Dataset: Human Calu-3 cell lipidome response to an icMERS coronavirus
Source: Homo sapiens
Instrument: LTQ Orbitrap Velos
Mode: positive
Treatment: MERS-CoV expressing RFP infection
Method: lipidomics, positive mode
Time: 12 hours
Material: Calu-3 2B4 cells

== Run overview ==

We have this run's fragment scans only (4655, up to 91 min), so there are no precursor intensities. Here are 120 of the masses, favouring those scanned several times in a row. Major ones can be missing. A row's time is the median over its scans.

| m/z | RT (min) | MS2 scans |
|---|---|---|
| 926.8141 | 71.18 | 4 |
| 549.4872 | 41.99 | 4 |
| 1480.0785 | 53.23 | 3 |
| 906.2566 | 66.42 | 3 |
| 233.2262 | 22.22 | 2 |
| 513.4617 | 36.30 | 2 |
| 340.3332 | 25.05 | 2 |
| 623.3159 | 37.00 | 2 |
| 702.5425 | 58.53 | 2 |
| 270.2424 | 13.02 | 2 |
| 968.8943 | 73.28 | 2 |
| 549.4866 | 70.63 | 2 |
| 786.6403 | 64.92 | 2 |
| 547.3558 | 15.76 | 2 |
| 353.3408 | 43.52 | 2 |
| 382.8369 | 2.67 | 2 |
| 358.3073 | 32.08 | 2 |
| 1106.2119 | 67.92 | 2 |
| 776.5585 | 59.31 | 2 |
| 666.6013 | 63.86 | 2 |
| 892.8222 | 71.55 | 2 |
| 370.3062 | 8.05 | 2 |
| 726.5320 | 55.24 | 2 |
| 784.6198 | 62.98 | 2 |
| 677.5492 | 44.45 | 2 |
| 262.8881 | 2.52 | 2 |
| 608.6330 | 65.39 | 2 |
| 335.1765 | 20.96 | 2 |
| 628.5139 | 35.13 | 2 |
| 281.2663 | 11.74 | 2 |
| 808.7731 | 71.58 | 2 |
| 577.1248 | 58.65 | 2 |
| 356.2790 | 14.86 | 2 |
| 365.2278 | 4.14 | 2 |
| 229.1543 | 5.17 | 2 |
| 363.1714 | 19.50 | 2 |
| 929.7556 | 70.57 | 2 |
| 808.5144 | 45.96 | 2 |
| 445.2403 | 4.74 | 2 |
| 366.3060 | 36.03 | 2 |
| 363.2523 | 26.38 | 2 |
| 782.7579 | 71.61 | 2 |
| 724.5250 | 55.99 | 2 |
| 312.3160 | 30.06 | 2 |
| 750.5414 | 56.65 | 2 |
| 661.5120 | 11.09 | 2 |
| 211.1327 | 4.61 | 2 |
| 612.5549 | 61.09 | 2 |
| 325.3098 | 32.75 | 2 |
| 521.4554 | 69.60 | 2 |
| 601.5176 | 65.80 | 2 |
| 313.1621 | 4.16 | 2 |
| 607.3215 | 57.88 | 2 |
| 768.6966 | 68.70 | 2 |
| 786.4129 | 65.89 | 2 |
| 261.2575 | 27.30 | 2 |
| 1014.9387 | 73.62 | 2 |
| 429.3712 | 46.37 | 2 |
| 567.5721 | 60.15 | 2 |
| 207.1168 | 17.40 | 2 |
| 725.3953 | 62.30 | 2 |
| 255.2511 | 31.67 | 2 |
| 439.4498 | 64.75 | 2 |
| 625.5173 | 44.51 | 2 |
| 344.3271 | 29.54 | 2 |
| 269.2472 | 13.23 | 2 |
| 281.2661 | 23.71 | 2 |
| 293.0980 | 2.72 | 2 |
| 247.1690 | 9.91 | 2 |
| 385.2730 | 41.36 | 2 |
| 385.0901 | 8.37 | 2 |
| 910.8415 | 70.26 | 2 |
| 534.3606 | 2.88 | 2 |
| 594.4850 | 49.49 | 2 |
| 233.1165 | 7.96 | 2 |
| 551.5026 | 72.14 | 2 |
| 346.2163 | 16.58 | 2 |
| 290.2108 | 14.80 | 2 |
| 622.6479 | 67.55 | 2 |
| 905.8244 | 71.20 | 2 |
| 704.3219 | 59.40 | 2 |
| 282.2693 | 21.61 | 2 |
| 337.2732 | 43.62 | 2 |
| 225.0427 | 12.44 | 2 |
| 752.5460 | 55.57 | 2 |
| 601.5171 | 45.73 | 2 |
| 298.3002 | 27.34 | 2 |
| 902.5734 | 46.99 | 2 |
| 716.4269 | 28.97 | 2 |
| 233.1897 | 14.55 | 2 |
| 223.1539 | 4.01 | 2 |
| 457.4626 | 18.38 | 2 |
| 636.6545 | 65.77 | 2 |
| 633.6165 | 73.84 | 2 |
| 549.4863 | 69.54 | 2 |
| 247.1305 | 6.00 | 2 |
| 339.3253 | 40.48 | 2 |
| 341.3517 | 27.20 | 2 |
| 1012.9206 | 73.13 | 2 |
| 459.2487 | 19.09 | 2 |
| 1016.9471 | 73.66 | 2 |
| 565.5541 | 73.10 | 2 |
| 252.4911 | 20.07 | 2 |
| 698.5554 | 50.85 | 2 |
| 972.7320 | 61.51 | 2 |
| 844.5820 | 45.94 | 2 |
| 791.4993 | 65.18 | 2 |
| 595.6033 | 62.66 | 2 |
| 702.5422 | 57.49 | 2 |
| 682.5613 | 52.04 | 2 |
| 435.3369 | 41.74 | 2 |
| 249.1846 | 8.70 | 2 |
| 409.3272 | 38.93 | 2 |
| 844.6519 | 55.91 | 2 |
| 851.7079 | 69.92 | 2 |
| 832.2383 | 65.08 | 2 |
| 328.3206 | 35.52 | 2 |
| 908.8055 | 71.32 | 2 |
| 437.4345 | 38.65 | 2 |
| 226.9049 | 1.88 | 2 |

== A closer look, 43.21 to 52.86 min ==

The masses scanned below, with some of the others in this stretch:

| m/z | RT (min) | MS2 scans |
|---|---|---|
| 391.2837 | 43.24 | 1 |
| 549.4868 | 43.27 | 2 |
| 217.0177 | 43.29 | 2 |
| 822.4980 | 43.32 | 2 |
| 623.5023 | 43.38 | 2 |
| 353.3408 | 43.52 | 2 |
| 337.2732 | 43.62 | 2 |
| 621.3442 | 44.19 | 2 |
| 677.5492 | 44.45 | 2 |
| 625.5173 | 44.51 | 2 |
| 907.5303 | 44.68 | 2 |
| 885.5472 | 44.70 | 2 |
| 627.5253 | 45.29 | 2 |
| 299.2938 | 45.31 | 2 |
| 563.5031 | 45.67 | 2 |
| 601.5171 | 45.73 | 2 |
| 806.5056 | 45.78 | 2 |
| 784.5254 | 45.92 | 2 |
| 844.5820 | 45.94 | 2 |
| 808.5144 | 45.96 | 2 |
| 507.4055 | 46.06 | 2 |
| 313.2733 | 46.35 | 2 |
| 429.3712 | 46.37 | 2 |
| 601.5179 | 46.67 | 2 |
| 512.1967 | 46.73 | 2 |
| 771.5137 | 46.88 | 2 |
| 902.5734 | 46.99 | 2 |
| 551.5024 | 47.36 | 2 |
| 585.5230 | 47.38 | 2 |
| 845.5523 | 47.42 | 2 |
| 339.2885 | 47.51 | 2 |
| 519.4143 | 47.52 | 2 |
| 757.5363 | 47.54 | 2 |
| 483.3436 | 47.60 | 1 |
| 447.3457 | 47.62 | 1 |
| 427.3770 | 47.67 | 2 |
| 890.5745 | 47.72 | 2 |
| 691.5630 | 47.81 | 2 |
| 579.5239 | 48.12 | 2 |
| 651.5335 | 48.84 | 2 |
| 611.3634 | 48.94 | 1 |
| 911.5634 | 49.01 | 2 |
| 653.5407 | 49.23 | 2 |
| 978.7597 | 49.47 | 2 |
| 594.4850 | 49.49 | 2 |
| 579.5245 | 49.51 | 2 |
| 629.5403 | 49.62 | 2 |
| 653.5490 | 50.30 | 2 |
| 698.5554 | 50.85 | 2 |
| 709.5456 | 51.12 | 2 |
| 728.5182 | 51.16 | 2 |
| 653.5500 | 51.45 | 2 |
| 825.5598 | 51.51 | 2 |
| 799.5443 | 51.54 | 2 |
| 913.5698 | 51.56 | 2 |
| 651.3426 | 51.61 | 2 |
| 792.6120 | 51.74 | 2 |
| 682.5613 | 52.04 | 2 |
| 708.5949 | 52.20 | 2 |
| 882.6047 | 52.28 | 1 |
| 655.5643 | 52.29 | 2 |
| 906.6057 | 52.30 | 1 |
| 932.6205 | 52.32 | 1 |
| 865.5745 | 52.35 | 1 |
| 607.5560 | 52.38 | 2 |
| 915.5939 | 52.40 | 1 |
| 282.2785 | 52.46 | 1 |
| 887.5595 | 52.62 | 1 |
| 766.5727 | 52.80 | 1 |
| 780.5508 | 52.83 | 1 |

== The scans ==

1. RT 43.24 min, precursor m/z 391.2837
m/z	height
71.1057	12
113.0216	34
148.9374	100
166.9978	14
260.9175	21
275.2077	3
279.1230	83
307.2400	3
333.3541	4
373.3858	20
Best ion formula, uncertain: C24H39O4+. A better scan would help confirm this. Some main peaks are unassigned, so the spectrum may be mixed.

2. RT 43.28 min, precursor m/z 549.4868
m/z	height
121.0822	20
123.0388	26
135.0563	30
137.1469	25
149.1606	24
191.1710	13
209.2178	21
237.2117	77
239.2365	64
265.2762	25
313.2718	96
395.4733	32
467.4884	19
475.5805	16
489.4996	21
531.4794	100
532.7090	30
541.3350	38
Best ion formula, uncertain: C35H65O4+.

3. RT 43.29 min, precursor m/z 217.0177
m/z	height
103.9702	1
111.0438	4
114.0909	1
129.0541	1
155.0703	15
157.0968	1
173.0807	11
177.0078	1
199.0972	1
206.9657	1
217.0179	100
Small ions: 111.0438 C6H7O2+. No formula scored well. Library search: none.

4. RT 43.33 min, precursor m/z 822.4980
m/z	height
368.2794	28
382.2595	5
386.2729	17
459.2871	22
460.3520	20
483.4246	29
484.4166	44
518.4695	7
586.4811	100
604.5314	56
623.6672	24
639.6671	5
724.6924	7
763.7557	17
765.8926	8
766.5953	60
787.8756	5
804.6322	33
Best ion formula, uncertain: C48H69N3NaO7+. A better scan would help confirm this.

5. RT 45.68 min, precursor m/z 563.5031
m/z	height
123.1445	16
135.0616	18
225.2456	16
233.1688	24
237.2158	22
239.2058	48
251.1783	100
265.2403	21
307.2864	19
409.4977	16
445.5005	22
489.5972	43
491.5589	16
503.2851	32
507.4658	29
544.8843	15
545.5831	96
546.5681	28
Composition C36H67O4+; not identified further. A better scan would help confirm this. Some main peaks are unassigned, so the spectrum may be mixed.

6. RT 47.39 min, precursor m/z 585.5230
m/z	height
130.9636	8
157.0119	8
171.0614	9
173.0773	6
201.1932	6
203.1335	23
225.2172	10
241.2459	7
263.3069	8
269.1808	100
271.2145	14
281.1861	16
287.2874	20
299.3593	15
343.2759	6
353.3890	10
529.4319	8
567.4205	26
Best ion formula, uncertain: C39H69O3+. A better scan would help confirm this. Some main peaks are unassigned, so the spectrum may be mixed.

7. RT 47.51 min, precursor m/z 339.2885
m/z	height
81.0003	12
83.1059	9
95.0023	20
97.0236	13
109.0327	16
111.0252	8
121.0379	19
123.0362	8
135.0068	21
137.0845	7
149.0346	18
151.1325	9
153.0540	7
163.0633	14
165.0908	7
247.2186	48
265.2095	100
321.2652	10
Composition C21H39O3+; not identified further. A better scan would help confirm this. Some main peaks are unassigned, so the spectrum may be mixed.

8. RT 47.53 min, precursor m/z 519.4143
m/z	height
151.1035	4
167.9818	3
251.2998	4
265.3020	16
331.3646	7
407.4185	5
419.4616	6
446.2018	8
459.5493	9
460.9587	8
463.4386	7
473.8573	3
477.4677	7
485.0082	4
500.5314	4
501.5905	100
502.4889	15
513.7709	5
Best ion formula, uncertain: C31H55N2O4+. A better scan would help confirm this. Some main peaks are unassigned, so the spectrum may be mixed.

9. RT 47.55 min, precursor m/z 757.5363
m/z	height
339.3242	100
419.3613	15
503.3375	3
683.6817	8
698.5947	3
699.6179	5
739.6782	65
Best ion formula, uncertain: C42H78O9P+. Confidence 0.78. Likely class: Glycerophospholipids. A better scan would help confirm this.
Peak formulas, by exact mass: 339.3242: C22H43O2+

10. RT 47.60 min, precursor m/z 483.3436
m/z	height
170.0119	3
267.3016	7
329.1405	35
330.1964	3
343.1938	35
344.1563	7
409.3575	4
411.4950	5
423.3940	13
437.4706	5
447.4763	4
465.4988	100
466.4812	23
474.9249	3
Composition C29H48NaO4+; not identified further. A better scan would help confirm this.

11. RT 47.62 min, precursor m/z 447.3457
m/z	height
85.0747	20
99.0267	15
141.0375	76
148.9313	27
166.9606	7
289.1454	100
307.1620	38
Best ion formula, uncertain: C28H47O4+. A better scan would help confirm this. Some main peaks are unassigned, so the spectrum may be mixed.

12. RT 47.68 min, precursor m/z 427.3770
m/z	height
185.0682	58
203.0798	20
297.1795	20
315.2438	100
Composition C26H51O4+; not identified further. A better scan would help confirm this. Some main peaks are unassigned, so the spectrum may be mixed.

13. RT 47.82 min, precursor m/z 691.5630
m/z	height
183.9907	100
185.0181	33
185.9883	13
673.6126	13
Reads as inorganic or metal-containing ion. A better scan would help confirm this. Confidence 0.76.

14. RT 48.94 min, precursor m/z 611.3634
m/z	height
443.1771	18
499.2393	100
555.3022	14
Best ion formula, uncertain: C40H52O3P+. Confidence 0.66. Likely class: Benzene and substituted derivatives.
Structure candidates for C40H51O3P [M+H]+, most likely first: CC(C)(C)c1ccc(OP(Oc2ccc(-c3ccccc3)cc2)Oc2ccc(C(C)(C)C)cc2C(C)(C)C)c(C(C)(C)C)c1 (in silico) 0.10; something else 0.90
Peak formulas, by exact mass: 443.1771: C28H28O3P+ (loss of C12H24); 499.2393: C32H36O3P+ (loss of C8H16); 555.3022: C36H44O3P+ (loss of C4H8)

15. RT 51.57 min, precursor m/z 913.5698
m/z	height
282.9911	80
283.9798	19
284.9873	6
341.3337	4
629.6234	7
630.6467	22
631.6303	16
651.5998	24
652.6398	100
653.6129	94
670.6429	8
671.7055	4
Best ion formula, uncertain: C47H85NaO13P+. The selected precursor is its M+2 isotope peak.

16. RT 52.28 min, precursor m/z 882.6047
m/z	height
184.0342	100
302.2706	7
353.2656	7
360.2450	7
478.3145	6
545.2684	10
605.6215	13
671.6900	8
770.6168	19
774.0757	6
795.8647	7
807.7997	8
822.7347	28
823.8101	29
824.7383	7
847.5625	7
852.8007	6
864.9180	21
Best ion formula, uncertain: C45H89NO13P+. Another ion of the same compound would help confirm this.

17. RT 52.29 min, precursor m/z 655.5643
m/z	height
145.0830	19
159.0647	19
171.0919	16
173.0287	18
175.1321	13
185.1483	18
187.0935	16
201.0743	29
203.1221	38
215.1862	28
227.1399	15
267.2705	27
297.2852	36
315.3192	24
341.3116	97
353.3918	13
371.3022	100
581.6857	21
Composition C43H75O4+; not identified further. A better scan would help confirm this. Some main peaks are unassigned, so the spectrum may be mixed.

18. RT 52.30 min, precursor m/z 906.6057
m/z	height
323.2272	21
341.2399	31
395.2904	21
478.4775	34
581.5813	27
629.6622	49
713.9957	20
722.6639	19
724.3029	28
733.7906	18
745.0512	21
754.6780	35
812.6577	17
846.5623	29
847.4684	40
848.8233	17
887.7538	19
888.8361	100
Best ion formula, uncertain: C47H89NO13P+. Some main peaks are unassigned, so the spectrum may be mixed.

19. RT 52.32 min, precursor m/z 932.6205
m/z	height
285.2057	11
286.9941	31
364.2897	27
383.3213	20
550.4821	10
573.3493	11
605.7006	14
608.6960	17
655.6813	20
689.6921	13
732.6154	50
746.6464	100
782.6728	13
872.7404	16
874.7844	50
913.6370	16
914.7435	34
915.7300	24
Best ion formula, uncertain: C49H91NO13P+.

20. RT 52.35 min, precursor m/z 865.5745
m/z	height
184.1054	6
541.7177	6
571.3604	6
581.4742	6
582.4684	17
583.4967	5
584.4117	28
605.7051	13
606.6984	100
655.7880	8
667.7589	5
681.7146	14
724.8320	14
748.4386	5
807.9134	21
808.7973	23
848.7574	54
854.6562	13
Best ion formula, uncertain: C45H86O13P+. Another ion of the same compound would help confirm this. Some main peaks are unassigned, so the spectrum may be mixed.

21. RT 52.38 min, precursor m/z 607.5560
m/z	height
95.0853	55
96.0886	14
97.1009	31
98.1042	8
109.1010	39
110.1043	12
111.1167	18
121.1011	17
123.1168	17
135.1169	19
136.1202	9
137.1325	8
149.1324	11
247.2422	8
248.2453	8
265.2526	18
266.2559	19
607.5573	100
Best ion formula, uncertain: C39H73O4+. The selected precursor is its M+2 isotope peak. Confidence 0.63.

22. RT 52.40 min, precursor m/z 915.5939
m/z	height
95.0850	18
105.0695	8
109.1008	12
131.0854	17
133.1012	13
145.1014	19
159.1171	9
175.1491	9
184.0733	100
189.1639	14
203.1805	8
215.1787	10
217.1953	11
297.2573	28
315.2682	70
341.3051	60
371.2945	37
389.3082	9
Small ions: 159.1171 C12H15+, 145.1014 C11H13+, 133.1012 C10H13+, 131.0854 C10H11+, 109.1008 C8H13+, 105.0695 C8H9+, 95.0850 C7H11+. No formula scored well. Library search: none.

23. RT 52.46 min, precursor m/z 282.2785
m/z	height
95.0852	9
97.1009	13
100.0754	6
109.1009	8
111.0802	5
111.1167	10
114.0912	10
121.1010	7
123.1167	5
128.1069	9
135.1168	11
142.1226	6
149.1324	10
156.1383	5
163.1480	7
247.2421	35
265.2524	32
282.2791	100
Tentatively the lipid FA 18:1 amide (C18H35NO, [M+H]+). Confidence 0.61.
Peak formulas, by exact mass: 95.0852: C7H11+ (loss of C11H25NO); 97.1009: C7H13+ (loss of C11H23NO); 100.0754: C5H10NO+ (loss of C13H26); 109.1009: C8H13+ (loss of C10H23NO); 111.0802: C7H11O+ (loss of C11H25N); 111.1167: C8H15+ (loss of C10H21NO); 114.0912: C6H12NO+ (loss of C12H24); 121.1010: C9H13+; 123.1167: C9H15+ (loss of C9H21NO); 128.1069: C7H14NO+ (loss of C11H22); 135.1168: C10H15+; 142.1226: C8H16NO+ (loss of C10H20); 149.1324: C11H17+; 156.1383: C9H18NO+ (loss of C9H18); 247.2421: C18H31+ (loss of H2O + NH3); 265.2524: C18H33O+ (loss of NH3); 282.2791: C18H36NO+ (precursor)

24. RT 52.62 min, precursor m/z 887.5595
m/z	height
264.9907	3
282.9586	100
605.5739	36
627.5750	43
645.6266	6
Best ion formula, uncertain: C45H85NaO13P+. A better scan would help confirm this.

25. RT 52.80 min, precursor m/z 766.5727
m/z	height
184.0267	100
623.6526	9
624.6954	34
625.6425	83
Best ion formula, uncertain: C44H81NO7P+. Some main peaks are unassigned, so the spectrum may be mixed.

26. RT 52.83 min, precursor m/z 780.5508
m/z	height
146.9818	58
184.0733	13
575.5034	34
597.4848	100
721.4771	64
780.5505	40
Likely formula C42H80NO8P ([M+Na]+, ion C42H80NNaO8P+). Confidence 0.83. Likely class: Glycerophospholipids.
Peak formulas, by exact mass: 146.9818: C2H5NaO4P+; 575.5034: C37H67O4+; 721.4771: C39H71NaO8P+ (loss of C3H9N); 780.5505: C42H80NNaO8P+ (precursor)

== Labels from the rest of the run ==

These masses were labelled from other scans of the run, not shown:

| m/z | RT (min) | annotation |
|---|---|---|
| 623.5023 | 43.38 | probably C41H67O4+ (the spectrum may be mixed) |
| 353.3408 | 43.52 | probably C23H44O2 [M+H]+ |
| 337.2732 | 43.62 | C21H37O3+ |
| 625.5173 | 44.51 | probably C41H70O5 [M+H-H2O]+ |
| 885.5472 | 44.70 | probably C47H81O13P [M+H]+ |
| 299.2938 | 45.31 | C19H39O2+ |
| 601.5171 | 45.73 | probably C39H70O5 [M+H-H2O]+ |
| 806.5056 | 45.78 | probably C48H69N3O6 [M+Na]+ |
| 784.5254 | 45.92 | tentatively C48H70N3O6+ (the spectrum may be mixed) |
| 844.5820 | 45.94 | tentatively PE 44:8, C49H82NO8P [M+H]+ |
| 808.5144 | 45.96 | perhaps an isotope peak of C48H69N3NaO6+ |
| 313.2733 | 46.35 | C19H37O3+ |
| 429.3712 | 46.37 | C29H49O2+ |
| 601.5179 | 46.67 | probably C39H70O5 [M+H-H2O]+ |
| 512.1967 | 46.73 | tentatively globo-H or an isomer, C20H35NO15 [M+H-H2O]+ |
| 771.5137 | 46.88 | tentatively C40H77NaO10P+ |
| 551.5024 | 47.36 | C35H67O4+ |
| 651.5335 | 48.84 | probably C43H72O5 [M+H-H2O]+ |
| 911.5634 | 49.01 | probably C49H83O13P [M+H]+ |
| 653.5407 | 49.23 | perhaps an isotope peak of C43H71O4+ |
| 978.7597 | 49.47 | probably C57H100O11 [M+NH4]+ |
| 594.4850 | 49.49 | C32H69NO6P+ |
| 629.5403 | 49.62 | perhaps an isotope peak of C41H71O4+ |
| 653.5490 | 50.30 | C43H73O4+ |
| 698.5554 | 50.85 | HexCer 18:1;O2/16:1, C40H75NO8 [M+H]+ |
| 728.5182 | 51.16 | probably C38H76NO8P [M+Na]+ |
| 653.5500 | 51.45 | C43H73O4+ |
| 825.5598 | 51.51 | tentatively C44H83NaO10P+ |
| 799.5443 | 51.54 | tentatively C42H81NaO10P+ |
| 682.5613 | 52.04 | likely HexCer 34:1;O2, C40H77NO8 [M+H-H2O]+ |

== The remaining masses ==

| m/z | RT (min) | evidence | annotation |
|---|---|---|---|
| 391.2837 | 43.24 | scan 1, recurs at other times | tentatively C24H39O4+ (the spectrum may be mixed) (perhaps background, or a peak's tail) |
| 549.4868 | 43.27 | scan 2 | tentatively C35H65O4+ |
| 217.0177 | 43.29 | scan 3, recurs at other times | not assigned (perhaps background, or a peak's tail) |
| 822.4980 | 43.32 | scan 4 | tentatively C48H69N3NaO7+ |
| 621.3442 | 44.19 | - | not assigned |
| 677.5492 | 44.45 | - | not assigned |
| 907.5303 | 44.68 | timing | probably [M+Na]+ of the molecule that gives 885.5472 (C47H81O13P) |
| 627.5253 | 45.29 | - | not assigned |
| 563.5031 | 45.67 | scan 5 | probably C36H67O4+ (the spectrum may be mixed) |
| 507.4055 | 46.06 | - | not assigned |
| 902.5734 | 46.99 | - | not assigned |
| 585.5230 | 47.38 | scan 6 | tentatively C39H69O3+ (the spectrum may be mixed) |
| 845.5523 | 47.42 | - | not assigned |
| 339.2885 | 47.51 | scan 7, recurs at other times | probably C21H39O3+ (the spectrum may be mixed) (perhaps background, or a peak's tail) |
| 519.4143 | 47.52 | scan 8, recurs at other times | tentatively C31H55N2O4+ (the spectrum may be mixed) (perhaps background, or a peak's tail) |
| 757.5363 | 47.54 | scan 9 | tentatively C42H78O9P+ |
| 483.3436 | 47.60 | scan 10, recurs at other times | probably C29H48NaO4+ (perhaps background, or a peak's tail) |
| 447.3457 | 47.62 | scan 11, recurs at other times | tentatively C28H47O4+ (the spectrum may be mixed) (perhaps background, or a peak's tail) |
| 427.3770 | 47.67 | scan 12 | probably C26H51O4+ (the spectrum may be mixed) |
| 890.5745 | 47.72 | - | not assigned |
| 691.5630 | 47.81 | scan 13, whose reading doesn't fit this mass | not assigned |
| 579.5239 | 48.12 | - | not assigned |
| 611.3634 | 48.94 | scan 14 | tentatively C40H52O3P+ |
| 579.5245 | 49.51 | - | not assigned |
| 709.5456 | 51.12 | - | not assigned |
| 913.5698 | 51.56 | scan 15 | perhaps an isotope peak of C47H85NaO13P+ |
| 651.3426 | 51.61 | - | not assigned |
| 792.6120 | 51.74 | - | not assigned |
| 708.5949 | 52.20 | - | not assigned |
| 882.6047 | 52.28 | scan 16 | tentatively C45H89NO13P+ |
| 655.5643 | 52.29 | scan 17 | probably C43H75O4+ (the spectrum may be mixed) |
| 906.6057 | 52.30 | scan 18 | tentatively C47H89NO13P+ (the spectrum may be mixed) |
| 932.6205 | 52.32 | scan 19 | tentatively C49H91NO13P+ |
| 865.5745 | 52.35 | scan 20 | tentatively C45H86O13P+ (the spectrum may be mixed) |
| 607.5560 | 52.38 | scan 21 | perhaps an isotope peak of C39H73O4+ |
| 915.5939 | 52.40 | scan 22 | not assigned |
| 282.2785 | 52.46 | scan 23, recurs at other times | tentatively FA 18:1 amide, C18H35NO [M+H]+, usually a lab contaminant (perhaps background, or a peak's tail) |
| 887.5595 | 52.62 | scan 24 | tentatively C45H85NaO13P+ |
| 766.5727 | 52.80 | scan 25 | tentatively C44H81NO7P+ (the spectrum may be mixed) |
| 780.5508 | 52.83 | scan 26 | probably C42H80NO8P [M+Na]+ |

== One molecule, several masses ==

- At 44.70 min, 2 masses probably come from one molecule, C47H81O13P: 885.5472 [M+H]+ and 907.5303 [M+Na]+.